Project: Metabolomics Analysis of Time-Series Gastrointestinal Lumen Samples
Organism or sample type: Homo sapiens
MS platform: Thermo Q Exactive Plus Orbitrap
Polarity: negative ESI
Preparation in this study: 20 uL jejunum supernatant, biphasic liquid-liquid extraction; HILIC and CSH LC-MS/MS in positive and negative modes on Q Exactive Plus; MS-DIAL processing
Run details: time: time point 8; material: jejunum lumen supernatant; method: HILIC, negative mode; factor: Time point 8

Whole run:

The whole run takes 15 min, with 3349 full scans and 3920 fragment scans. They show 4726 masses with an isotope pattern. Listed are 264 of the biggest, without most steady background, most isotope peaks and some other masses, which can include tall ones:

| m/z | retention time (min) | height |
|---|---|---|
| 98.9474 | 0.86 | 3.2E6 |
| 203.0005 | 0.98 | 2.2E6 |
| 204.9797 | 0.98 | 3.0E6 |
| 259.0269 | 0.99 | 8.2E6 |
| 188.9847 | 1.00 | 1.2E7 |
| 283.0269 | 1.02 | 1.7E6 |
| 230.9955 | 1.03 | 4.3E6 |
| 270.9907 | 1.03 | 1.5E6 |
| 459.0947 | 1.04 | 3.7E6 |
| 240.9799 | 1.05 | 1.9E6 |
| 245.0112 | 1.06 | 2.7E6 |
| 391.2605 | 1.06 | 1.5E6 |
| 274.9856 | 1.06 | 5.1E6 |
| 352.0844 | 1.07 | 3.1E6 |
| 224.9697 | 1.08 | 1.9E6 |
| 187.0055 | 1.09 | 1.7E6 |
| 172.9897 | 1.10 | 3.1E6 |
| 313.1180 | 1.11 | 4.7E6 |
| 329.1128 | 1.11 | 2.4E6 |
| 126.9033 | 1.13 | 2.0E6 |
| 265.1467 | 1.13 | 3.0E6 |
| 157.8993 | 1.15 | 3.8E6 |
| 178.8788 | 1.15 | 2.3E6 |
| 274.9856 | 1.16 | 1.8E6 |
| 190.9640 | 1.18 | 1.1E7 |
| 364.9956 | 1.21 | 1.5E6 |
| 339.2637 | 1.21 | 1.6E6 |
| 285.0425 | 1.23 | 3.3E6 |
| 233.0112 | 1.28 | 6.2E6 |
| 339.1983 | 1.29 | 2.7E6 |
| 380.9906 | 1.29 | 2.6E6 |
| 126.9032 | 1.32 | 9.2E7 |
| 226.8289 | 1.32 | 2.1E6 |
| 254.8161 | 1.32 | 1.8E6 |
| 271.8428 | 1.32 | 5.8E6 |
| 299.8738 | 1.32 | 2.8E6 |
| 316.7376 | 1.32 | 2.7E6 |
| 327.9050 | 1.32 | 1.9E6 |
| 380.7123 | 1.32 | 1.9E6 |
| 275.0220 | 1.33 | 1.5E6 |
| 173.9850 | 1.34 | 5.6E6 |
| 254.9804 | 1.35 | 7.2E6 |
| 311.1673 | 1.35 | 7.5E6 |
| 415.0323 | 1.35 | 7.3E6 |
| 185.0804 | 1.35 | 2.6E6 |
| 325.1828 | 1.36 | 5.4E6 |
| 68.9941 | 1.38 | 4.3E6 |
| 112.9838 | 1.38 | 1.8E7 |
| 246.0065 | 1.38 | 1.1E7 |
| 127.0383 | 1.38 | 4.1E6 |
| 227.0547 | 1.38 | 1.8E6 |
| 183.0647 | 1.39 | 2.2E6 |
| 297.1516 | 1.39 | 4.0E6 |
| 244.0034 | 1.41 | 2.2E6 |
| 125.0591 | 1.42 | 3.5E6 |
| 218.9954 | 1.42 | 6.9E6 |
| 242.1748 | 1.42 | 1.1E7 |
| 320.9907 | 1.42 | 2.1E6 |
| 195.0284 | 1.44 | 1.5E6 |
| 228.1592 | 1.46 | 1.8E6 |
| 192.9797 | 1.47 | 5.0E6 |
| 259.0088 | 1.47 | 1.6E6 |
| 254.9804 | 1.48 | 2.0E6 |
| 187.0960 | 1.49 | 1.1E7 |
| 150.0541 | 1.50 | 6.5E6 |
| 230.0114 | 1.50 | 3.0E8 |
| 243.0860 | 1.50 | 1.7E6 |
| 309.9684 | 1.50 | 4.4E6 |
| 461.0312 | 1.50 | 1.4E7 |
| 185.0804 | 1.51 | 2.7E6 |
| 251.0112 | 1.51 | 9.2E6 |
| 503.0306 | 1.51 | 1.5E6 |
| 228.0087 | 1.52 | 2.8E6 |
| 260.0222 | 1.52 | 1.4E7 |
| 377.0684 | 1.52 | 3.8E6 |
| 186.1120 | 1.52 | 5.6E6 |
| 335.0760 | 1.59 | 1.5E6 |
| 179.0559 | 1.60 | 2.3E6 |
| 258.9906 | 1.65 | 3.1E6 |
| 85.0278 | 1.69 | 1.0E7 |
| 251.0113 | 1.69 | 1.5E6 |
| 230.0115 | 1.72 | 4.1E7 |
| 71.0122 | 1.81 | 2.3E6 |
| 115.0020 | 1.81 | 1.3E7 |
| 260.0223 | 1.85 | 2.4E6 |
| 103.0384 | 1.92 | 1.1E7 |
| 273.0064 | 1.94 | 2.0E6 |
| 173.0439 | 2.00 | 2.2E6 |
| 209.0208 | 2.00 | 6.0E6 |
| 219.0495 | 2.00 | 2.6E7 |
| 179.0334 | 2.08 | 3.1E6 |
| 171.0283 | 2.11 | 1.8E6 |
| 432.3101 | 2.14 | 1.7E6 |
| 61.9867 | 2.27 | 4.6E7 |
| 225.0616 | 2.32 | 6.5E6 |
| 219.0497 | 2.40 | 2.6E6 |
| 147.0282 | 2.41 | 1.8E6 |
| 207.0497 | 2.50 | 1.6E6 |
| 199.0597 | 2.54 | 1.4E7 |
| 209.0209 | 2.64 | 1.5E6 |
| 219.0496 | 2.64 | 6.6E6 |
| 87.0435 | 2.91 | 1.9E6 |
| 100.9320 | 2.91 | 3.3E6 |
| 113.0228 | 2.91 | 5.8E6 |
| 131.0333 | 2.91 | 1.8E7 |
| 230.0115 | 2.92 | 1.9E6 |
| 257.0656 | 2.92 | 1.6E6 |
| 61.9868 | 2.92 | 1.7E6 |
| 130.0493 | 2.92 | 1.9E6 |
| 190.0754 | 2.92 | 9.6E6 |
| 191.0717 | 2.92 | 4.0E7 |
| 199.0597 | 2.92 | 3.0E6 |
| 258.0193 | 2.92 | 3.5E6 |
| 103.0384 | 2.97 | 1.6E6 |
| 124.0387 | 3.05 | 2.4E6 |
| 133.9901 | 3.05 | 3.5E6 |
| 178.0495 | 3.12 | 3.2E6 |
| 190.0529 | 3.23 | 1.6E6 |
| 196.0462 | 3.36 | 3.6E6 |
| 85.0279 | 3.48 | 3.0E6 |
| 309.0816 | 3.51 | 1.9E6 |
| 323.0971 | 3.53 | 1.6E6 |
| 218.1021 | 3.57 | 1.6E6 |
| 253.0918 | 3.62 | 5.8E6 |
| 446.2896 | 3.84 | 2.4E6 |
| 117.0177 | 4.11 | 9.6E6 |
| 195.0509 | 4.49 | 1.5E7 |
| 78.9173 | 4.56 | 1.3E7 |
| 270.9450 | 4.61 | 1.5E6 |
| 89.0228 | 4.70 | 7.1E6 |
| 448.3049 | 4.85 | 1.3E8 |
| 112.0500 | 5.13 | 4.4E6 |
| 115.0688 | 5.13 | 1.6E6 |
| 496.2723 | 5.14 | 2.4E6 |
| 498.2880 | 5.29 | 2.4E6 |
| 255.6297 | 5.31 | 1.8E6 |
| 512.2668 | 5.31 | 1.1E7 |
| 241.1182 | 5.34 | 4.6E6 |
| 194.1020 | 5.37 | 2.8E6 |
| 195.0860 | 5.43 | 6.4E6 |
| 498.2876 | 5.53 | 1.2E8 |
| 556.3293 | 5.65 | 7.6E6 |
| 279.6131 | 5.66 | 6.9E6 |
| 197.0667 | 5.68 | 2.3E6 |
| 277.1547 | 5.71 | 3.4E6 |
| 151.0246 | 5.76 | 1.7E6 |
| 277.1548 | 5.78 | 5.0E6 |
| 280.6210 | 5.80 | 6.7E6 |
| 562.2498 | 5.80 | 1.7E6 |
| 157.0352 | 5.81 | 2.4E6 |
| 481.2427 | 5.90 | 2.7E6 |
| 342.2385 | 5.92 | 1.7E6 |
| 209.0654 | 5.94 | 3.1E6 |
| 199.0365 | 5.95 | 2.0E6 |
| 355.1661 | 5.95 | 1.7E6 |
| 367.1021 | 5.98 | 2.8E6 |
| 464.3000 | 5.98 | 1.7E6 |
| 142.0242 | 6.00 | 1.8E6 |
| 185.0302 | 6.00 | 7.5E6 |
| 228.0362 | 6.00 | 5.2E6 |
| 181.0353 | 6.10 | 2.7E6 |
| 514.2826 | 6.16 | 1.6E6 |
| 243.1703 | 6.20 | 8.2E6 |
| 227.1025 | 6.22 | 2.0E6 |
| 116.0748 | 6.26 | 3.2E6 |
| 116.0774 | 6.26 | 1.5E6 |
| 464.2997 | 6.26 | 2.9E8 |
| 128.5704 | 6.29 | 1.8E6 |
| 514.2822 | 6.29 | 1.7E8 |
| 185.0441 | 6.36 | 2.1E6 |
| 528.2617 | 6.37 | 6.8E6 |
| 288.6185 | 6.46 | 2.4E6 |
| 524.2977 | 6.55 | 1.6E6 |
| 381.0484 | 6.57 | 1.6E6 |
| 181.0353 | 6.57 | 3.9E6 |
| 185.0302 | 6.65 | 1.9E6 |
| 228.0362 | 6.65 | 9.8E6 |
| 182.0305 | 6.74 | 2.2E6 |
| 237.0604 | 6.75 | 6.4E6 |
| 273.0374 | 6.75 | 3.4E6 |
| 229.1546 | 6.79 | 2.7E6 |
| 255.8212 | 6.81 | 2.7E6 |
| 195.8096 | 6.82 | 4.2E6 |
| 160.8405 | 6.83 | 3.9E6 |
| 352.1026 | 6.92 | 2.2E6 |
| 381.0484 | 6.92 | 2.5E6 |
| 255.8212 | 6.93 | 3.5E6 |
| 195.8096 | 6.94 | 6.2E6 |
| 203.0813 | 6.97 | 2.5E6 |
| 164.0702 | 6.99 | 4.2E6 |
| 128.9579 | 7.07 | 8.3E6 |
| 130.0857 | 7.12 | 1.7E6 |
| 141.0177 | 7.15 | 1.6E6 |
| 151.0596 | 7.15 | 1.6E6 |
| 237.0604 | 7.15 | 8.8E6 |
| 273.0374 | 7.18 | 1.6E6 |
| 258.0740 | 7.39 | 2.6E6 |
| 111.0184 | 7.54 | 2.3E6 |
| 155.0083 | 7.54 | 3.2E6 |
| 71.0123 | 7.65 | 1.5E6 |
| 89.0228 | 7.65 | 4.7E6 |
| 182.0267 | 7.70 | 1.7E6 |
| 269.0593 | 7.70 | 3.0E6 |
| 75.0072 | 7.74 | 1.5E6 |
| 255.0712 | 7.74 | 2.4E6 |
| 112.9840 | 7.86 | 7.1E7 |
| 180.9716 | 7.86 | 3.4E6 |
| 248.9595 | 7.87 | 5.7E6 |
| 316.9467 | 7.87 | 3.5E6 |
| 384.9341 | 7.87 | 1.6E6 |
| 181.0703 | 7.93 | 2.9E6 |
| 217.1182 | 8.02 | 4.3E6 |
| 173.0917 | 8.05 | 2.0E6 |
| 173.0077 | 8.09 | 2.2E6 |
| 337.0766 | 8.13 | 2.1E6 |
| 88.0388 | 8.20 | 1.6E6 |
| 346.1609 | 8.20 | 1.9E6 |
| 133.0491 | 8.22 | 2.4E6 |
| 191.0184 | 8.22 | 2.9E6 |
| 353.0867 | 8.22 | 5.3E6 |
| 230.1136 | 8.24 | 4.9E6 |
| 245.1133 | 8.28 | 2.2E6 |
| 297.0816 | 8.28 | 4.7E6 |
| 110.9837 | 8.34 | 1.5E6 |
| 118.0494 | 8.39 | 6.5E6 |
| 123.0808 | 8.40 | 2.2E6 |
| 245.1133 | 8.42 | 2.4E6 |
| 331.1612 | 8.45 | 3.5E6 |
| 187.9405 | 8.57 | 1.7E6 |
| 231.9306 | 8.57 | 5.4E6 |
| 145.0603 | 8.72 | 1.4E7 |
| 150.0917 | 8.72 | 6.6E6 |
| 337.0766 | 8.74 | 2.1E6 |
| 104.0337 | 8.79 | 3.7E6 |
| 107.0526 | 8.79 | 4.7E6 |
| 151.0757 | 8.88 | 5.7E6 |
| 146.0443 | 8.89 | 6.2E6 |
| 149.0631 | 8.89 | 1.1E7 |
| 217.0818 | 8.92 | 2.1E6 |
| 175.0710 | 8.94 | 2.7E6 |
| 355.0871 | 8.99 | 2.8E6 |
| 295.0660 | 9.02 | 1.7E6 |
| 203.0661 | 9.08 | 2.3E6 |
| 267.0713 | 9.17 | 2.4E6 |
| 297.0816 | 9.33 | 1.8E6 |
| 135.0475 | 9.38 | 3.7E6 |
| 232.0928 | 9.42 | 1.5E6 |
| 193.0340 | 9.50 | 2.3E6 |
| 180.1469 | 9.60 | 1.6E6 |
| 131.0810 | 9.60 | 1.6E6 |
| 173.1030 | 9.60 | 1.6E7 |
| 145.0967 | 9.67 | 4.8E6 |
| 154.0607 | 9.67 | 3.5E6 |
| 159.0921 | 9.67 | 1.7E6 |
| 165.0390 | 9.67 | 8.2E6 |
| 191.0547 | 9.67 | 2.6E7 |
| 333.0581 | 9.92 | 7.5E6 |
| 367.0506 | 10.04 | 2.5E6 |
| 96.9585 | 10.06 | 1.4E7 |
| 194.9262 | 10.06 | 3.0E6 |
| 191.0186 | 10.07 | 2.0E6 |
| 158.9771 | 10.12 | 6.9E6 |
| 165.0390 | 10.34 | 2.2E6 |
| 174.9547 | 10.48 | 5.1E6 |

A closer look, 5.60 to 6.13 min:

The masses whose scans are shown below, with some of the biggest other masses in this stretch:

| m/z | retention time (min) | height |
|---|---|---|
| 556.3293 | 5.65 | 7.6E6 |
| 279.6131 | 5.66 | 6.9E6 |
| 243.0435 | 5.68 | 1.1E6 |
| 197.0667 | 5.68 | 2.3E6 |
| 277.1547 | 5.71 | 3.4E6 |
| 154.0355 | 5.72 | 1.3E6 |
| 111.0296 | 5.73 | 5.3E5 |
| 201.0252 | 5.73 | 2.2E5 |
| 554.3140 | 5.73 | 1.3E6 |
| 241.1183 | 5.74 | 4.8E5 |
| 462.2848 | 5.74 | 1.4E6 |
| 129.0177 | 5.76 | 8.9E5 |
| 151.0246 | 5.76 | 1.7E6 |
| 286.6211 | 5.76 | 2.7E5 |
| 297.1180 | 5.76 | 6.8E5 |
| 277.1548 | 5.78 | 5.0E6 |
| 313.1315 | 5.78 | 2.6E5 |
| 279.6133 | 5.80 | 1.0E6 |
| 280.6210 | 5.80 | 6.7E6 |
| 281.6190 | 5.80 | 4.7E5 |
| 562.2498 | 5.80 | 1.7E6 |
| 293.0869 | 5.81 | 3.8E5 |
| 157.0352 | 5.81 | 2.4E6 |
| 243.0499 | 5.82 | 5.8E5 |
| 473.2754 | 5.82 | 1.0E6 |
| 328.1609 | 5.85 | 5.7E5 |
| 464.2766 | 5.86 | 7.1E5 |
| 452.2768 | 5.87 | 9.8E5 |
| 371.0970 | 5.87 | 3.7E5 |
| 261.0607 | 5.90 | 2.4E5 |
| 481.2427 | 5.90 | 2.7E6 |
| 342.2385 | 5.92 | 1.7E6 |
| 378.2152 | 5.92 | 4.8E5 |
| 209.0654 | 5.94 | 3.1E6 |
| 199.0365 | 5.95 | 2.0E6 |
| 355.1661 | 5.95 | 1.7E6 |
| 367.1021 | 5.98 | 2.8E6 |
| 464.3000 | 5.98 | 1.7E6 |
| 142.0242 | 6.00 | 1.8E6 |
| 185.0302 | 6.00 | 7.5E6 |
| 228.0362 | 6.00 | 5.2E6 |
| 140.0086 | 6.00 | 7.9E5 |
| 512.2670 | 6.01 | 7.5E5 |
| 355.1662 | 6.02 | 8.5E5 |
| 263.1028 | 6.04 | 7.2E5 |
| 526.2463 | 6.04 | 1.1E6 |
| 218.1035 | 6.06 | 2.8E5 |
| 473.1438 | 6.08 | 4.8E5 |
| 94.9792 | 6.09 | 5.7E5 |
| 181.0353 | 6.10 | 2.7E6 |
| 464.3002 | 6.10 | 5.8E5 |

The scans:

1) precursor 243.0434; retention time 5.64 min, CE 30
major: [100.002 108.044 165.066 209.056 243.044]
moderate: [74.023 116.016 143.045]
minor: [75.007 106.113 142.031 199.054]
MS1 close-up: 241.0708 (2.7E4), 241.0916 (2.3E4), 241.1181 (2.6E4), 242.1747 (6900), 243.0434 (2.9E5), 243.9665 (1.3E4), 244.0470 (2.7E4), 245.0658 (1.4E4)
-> Likely formula C9H12N2O4S ([M-H]-, ion C9H11N2O4S-).
Possible structures for C9H12N2O4S [M-H]- (probability): O=C(O)CNC(=O)C1CSC2CCC(=O)N21 (in silico), p=20%; something else, p=80%
Assigned peaks: 74.023 = C2H4NO2-; 75.007 = C2H3O3-; 100.002 = C3H2NO3-; 108.044 = C6H6NO-; 116.016 = C4H6NOS-; 142.031 = C6H8NOS-; 143.045 = C5H7N2O3- (loss of C4H4OS); 165.066 = C8H9N2O2- (loss of CH2O2S); 199.054 = C8H11N2O2S- (loss of CO2); 209.056 = C9H9N2O4- (loss of H2S); 243.044 = C9H11N2O4S- precursor

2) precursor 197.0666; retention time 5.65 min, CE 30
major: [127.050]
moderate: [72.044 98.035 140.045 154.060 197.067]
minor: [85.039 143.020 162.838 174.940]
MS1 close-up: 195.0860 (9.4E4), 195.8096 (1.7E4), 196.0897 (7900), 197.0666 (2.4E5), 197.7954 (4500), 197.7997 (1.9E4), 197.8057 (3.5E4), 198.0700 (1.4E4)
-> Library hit: 5-Acetylamino-6-amino-3-methyluracil; C7H10N4O3; [M-H]-; c1(NC(C)=O)c(N)[nH]c(=O)n(C)c1=O.
Assigned peaks: 72.044 = C3H6NO-; 85.039 = C3H5N2O-; 98.035 = C3H4N3O- (loss of C4H5NO2); 127.050 = C5H7N2O2- (loss of C2H2N2O); 140.045 = C5H6N3O2- (piece *c1c(N)[nH]c(=O)n(C)c1=O); 154.060 = C6H8N3O2- (loss of HNCO); 197.067 = C7H9N4O3- precursor

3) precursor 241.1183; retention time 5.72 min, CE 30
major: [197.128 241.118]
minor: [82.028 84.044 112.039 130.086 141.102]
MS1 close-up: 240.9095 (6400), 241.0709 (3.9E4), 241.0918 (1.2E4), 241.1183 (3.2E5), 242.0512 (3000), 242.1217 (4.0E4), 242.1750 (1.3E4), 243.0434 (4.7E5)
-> Likely formula C11H18N2O4 ([M-H]-, ion C11H17N2O4-).
Possible structures for C11H18N2O4 [M-H]- (probability): Pyroglutamylleucine, CC(C)CC(NC(=O)C1CCC(=O)N1)C(=O)O, p=41%; PyroglutamylIsoleucine, CCC(C)C(NC(=O)C1CCC(=O)N1)C(=O)O, p=28%; 2-[(5-oxopyrrolidine-2-carbonyl)amino]hexanoic acid, CCCCC(NC(=O)C1CCC(=O)N1)C(=O)O, p=5%; something else, p=26%
Assigned peaks: 82.028 = C4H4NO-; 130.086 = C6H12NO2-; 141.102 = C7H13N2O-; 197.128 = C10H17N2O2- (loss of CO2); 241.118 = C11H17N2O4- precursor

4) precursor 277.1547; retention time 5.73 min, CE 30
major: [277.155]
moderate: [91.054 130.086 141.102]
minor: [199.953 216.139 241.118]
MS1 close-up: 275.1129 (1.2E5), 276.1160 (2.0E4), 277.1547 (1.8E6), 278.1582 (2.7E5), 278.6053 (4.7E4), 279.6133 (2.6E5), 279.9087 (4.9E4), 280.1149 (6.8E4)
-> The ion is C15H21N2O3-.
Assigned peaks: 91.054 = C7H7-; 130.086 = C6H12NO2-; 141.102 = C7H13N2O-; 216.139 = C14H18NO- (loss of CH3NO2); 277.155 = C15H21N2O3- precursor

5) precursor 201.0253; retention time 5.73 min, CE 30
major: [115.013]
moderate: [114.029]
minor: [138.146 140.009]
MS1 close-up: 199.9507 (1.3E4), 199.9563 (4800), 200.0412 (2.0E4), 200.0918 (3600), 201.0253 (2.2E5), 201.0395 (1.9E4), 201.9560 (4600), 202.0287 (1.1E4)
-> Ion formula probably C5H5N4O5-.
Possible structures for C5H6N4O5 [M-H]- (probability): NC(=O)NC1=NC(=O)NC1(O)C(=O)O, p=8%; 4-(carbamoylamino)-2,5-dioxoimidazolidine-4-carboxylic acid, NC(=O)NC1(C(=O)O)NC(=O)NC1=O, p=8%; 4,5-dihydroxy-7,9-dihydro-3H-purine-2,6,8-trione, O=C1NC(=O)C2(O)NC(=O)NC2(O)N1, p=7%; N-carbamoyl-4-hydroxy-2,5-dioxoimidazolidine-4-carboxamide, NC(=O)NC(=O)C1(O)NC(=O)NC1=O, p=6%; (1,4,5-trihydroxy-6-oxopyrimidin-2-yl)urea, NC(=O)Nc1nc(O)c(O)c(=O)n1O, p=5%; something else, p=66%
Assigned peaks: 114.029 = C3H4N3O2- (loss of C2HNO3); 115.013 = C3H3N2O3- (loss of C2H2N2O2); 140.009 = C4H2N3O3- (loss of CH3NO2)

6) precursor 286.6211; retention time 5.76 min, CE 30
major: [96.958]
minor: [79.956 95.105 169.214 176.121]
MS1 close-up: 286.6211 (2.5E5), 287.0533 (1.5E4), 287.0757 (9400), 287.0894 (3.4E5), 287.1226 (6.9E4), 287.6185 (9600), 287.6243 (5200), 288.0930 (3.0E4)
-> Reads as inorganic or metal-containing ion. The spectrum may be mixed.

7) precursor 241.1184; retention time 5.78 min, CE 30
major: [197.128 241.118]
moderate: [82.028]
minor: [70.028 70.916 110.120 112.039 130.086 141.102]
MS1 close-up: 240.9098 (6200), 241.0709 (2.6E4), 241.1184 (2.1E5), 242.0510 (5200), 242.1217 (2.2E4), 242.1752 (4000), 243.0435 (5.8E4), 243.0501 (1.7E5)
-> Likely formula C11H18N2O4 ([M-H]-, ion C11H17N2O4-).
Possible structures for C11H18N2O4 [M-H]- (probability): Pyroglutamylleucine, CC(C)CC(NC(=O)C1CCC(=O)N1)C(=O)O, p=41%; PyroglutamylIsoleucine, CCC(C)C(NC(=O)C1CCC(=O)N1)C(=O)O, p=28%; 2-[(5-oxopyrrolidine-2-carbonyl)amino]hexanoic acid, CCCCC(NC(=O)C1CCC(=O)N1)C(=O)O, p=5%; something else, p=26%
Assigned peaks: 82.028 = C4H4NO-; 112.039 = C5H6NO2-; 141.102 = C7H13N2O-; 197.128 = C10H17N2O2- (loss of CO2); 241.118 = C11H17N2O4- precursor

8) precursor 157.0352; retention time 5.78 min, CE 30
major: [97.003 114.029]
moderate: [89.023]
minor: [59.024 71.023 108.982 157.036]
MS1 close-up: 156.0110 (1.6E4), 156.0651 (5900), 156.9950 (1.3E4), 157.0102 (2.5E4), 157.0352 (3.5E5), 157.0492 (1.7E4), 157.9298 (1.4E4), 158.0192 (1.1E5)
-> Allantoin, C4H6N4O3, [M-H]-, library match (level 2). SMILES NC(=O)NC1NC(=O)NC1=O Alternative with the same formula: allantonin (NC(=O)Nc1[nH]c(=O)[nH]c1O).
Assigned peaks: 71.023 = C2H3N2O- (loss of C2H2N2O2); 97.003 = C3HN2O2- (loss of CH4N2O); 114.029 = C3H4N3O2- (loss of HNCO); 157.036 = C4H5N4O3- precursor

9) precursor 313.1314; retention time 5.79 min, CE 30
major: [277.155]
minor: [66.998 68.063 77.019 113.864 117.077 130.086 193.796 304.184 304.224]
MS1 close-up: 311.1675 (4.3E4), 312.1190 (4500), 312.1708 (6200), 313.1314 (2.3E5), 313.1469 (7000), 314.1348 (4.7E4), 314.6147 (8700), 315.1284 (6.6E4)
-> [M+Cl]- of C15H22N2O3; a weak lead is H-Phe-Leu-OH, CC(C)CC(NC(=O)C(N)Cc1ccccc1)C(=O)O or something close to it. Class: Carboxylic acids and derivatives. A better scan would help confirm this.
Possible structures for C15H22N2O3 [M+Cl]- (probability): H-Phe-Leu-OH, CC(C)CC(NC(=O)C(N)Cc1ccccc1)C(=O)O, p=15%; Phenylalanylisoleucine, CCC(C)C(NC(=O)C(N)Cc1ccccc1)C(=O)O, p=14%; something else, p=71%
Assigned peaks: 130.086 = C6H12NO2-; 277.155 = C15H21N2O3- (loss of HCl)

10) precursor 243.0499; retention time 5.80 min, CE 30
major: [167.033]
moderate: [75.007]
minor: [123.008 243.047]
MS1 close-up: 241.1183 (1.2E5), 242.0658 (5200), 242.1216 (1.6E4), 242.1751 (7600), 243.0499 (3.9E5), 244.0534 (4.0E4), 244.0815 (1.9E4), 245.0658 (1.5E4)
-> The ion is C10H11O7-.
Assigned peaks: 75.007 = C2H3O3-; 167.033 = C8H7O4- (loss of C2H4O3); 243.047 = C10H11O7- precursor

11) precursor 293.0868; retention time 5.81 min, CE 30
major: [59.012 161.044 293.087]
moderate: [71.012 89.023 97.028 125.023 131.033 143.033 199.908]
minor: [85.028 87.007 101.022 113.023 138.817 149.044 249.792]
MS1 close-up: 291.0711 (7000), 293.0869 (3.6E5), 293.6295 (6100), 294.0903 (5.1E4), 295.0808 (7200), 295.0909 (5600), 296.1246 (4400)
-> Likely formula C11H18O9 ([M-H]-, ion C11H17O9-).
Assigned peaks: 59.012 = C2H3O2-; 71.012 = C3H3O2-; 85.028 = C4H5O2-; 89.023 = C3H5O3-; 97.028 = C5H5O2-; 101.022 = C4H5O3-; 113.023 = C5H5O3-; 125.023 = C6H5O3-; 131.033 = C5H7O4-; 143.033 = C6H7O4-; 149.044 = C5H9O5-; 161.044 = C6H9O5-; 293.087 = C11H17O9- precursor

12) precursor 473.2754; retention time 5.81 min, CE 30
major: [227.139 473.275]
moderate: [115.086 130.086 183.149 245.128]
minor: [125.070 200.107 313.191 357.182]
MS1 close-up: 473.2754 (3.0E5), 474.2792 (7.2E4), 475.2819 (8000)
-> The ion is C25H37N4O5-. Class: Polypeptides.
Assigned peaks: 115.086 = C5H11N2O-; 130.086 = C6H12NO2-; 183.149 = C10H19N2O-; 200.107 = C13H14NO-; 227.139 = C11H19N2O3-; 245.128 = C14H17N2O2-; 473.275 = C25H37N4O5- precursor

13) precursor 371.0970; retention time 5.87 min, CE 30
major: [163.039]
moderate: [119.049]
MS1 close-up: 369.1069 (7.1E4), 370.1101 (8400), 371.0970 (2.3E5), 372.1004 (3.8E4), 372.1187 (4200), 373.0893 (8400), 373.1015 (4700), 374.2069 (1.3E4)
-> The ion is C16H19O10-.
Assigned peaks: 119.049 = C8H7O-; 163.039 = C9H7O3-

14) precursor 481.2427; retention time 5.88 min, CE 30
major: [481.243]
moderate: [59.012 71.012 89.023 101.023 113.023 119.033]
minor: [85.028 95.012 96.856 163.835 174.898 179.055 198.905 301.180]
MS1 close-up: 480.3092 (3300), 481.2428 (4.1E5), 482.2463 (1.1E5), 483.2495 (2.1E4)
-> Likely formula C25H38O9 ([M-H]-, ion C25H37O9-).
Possible structures for C25H38O9 [M-H]- (probability): 2-Glucopyranosylatractyligenin, C=C1C2CCC3C4(C)CC(OC5OC(CO)C(O)C(O)C5O)CC(C(=O)O)C4CCC3(C2)C1O, p=17%; Fraxinuacidoside, CC1=CC(C2=C(C)CCC(OC3OC(CO)C(O)C(O)C3O)C2(C)C)C(C=C(C)C(=O)O)OC1, p=11%; something else, p=72%
Assigned peaks: 59.012 = C2H3O2-; 71.012 = C3H3O2-; 85.028 = C4H5O2-; 89.023 = C3H5O3-; 101.023 = C4H5O3-; 113.023 = C5H5O3-; 119.033 = C4H7O4-; 301.180 = C19H25O3-; 481.243 = C25H37O9- precursor

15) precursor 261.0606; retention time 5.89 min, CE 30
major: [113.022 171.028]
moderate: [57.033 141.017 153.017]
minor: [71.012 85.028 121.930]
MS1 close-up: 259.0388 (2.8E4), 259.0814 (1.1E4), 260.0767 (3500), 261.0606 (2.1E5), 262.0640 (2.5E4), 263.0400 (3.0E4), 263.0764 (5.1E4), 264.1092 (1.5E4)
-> Likely formula C10H14O8 ([M-H]-, ion C10H13O8-).
Assigned peaks: 57.033 = C3H5O-; 71.012 = C3H3O2-; 85.028 = C4H5O2-; 113.022 = C5H5O3-; 141.017 = C6H5O4-; 153.017 = C7H5O4-; 171.028 = C7H7O5- (loss of C3H6O3)

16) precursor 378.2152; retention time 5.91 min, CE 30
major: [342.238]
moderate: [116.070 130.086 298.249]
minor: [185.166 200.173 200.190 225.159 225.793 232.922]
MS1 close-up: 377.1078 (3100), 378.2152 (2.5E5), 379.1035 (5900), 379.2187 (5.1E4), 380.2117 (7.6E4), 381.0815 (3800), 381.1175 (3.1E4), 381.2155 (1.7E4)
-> Likely formula C17H33N3O4 ([M+Cl]-, ion C17H33ClN3O4-).
Assigned peaks: 116.070 = C5H10NO2-; 130.086 = C6H12NO2-; 200.173 = C10H22N3O-; 225.159 = C12H21N2O2-; 298.249 = C16H32N3O2- (loss of CHClO2); 342.238 = C17H32N3O4- (loss of HCl)

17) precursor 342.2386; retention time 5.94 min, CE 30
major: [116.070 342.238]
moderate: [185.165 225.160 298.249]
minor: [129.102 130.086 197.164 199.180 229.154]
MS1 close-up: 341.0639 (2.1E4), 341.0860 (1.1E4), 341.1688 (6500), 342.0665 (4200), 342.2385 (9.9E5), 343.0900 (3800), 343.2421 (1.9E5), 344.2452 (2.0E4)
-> Appears at about the same time as scan 16, and the two masses fit one molecule, C17H33N3O4, as [M+Cl]- there and [M-H]- here. The ion is then C17H32N3O4-.
Assigned peaks: 116.070 = C5H10NO2-; 129.102 = C6H13N2O-; 130.086 = C6H12NO2-; 185.165 = C10H21N2O-; 197.164 = C11H21N2O-; 225.160 = C12H21N2O2-; 298.249 = C16H32N3O2- (loss of CO2); 342.238 = C17H32N3O4- precursor

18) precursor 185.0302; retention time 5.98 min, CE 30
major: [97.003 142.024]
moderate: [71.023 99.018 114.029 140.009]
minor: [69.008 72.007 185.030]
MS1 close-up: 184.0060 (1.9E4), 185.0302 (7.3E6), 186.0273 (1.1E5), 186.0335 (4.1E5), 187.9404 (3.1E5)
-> Ion formula probably C5H5N4O4-.
Assigned peaks: 69.008 = C2HN2O-; 71.023 = C2H3N2O-; 97.003 = C3HN2O2- (loss of C2H4N2O2); 99.018 = C3H3N2O2- (loss of C2H2N2O2); 114.029 = C3H4N3O2- (loss of C2HNO2); 140.009 = C4H2N3O3- (loss of CH3NO); 142.024 = C4H4N3O3- (loss of HNCO); 185.030 = C5H5N4O4- precursor

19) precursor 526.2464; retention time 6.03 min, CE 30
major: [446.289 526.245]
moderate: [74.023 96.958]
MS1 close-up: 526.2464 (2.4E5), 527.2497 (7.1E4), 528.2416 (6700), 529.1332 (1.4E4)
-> Likely formula C26H41NO8S ([M-H]-, ion C26H40NO8S-).
Possible structures for C26H41NO8S [M-H]- (probability): CC(CCC(=O)NCC(=O)O)C1CCC2C3C(=O)CC4CC(OS(=O)(=O)O)CCC4(C)C3CCC12C (in silico), p=11%; something else, p=89%
Assigned peaks: 74.023 = C2H4NO2-; 96.958 = HO4S-; 446.289 = C26H40NO5- (loss of SO3); 526.245 = C26H40NO8S- precursor

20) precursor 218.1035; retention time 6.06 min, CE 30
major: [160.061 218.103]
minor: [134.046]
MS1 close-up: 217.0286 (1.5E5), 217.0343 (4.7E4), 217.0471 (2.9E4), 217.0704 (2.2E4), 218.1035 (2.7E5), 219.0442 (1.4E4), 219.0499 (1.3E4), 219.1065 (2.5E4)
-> Likely formula C10H13N5O ([M-H]-, ion C10H12N5O-).
Possible structures for C10H13N5O [M-H]- (probability): Zeatin, CC(=CCNc1nc[nH]c2ncnc1-2)CO, p=18%; something else, p=82%
Assigned peaks: 160.061 = C7H6N5- (loss of C3H6O); 218.103 = C10H12N5O- precursor

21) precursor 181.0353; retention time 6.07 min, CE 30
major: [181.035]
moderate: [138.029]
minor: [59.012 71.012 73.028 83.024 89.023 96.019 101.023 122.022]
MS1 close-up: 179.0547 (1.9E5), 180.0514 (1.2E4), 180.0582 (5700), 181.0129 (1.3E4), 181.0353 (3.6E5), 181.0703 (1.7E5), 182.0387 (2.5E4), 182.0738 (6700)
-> Likely formula C6H6N4O3 ([M-H]-, ion C6H5N4O3-).
Assigned peaks: 59.012 = C2H3O2-; 71.012 = C3H3O2-; 83.024 = C3H3N2O- (loss of C3H2N2O2); 138.029 = C5H4N3O2- (loss of HNCO); 181.035 = C6H5N4O3- precursor

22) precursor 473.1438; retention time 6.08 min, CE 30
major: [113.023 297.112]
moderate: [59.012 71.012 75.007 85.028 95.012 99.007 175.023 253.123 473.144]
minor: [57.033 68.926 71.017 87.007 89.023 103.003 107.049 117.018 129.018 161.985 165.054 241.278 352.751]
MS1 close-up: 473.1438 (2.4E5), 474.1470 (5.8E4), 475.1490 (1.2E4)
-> The ion is C24H25O10-.
Assigned peaks: 59.012 = C2H3O2-; 71.012 = C3H3O2-; 75.007 = C2H3O3-; 85.028 = C4H5O2-; 95.012 = C5H3O2-; 99.007 = C4H3O3-; 113.023 = C5H5O3-; 117.018 = C4H5O4-; 175.023 = C6H7O6-; 297.112 = C18H17O4-; 473.144 = C24H25O10- precursor

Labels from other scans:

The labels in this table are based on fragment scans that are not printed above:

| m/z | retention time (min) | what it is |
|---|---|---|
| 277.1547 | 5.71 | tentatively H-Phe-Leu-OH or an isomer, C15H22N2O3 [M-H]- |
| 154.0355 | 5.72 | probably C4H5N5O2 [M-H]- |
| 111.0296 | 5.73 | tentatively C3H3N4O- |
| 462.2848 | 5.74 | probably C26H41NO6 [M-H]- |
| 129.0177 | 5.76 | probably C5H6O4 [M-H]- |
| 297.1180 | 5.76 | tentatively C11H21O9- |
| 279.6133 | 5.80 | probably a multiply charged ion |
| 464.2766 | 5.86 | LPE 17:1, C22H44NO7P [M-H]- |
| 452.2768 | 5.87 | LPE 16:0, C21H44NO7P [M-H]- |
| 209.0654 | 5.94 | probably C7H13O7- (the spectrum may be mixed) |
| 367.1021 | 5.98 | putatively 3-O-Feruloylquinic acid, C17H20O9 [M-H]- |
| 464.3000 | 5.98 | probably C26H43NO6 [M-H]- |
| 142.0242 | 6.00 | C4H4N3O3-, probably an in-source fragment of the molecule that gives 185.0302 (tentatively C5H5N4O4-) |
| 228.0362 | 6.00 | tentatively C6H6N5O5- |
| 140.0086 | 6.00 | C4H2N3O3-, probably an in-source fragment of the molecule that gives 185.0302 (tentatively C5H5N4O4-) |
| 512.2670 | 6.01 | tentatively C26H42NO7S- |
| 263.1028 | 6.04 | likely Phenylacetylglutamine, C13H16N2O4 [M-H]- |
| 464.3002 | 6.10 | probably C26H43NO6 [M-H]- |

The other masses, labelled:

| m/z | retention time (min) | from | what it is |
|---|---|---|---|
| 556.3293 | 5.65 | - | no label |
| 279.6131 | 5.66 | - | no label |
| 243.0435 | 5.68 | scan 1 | probably C9H12N2O4S [M-H]- |
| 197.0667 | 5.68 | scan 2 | putatively 5-Acetylamino-6-amino-3-methyluracil, C7H10N4O3 [M-H]- |
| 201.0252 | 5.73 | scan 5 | tentatively C5H5N4O5- |
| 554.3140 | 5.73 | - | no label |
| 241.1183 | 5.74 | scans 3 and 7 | probably C11H18N2O4 [M-H]- |
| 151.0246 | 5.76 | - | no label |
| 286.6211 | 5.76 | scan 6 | probably an inorganic or metal-containing ion |
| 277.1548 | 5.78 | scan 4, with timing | probably [M-H]- of the molecule that gives 313.1315 (tentatively H-Phe-Leu-OH or an isomer) |
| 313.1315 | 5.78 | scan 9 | tentatively H-Phe-Leu-OH or an isomer, C15H22N2O3 [M+Cl]- |
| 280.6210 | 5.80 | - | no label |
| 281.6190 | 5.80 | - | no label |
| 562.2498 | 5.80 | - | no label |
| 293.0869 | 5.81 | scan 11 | probably C11H18O9 [M-H]- |
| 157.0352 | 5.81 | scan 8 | putatively Allantoin or an isomer, C4H6N4O3 [M-H]- |
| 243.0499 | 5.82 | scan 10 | C10H11O7- |
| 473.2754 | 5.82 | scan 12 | C25H37N4O5- |
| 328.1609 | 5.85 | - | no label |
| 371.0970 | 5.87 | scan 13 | C16H19O10- |
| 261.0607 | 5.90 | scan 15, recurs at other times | probably C10H14O8 [M-H]- (perhaps background, or a peak's tail) |
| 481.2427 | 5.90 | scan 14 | probably C25H38O9 [M-H]- |
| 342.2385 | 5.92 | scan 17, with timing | probably [M-H]- of the molecule that gives 378.2152 (C17H33N3O4) |
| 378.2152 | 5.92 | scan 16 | probably C17H33N3O4 [M+Cl]- |
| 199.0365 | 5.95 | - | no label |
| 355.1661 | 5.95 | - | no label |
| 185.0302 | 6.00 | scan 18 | tentatively C5H5N4O4- |
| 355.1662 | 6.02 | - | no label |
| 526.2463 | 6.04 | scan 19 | probably C26H41NO8S [M-H]- |
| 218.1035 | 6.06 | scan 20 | probably C10H13N5O [M-H]- |
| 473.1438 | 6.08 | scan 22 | C24H25O10- |
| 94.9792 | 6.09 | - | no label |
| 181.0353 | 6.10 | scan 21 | probably C6H6N4O3 [M-H]- |

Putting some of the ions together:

- At 5.78 min, 2 masses probably come from one molecule, tentatively H-Phe-Leu-OH or an isomer (C15H22N2O3): 313.1315 [M+Cl]- and 277.1548 [M-H]-.
- At 5.92 min, 2 masses probably come from one molecule, C17H33N3O4: 378.2152 [M+Cl]- and 342.2385 [M-H]-.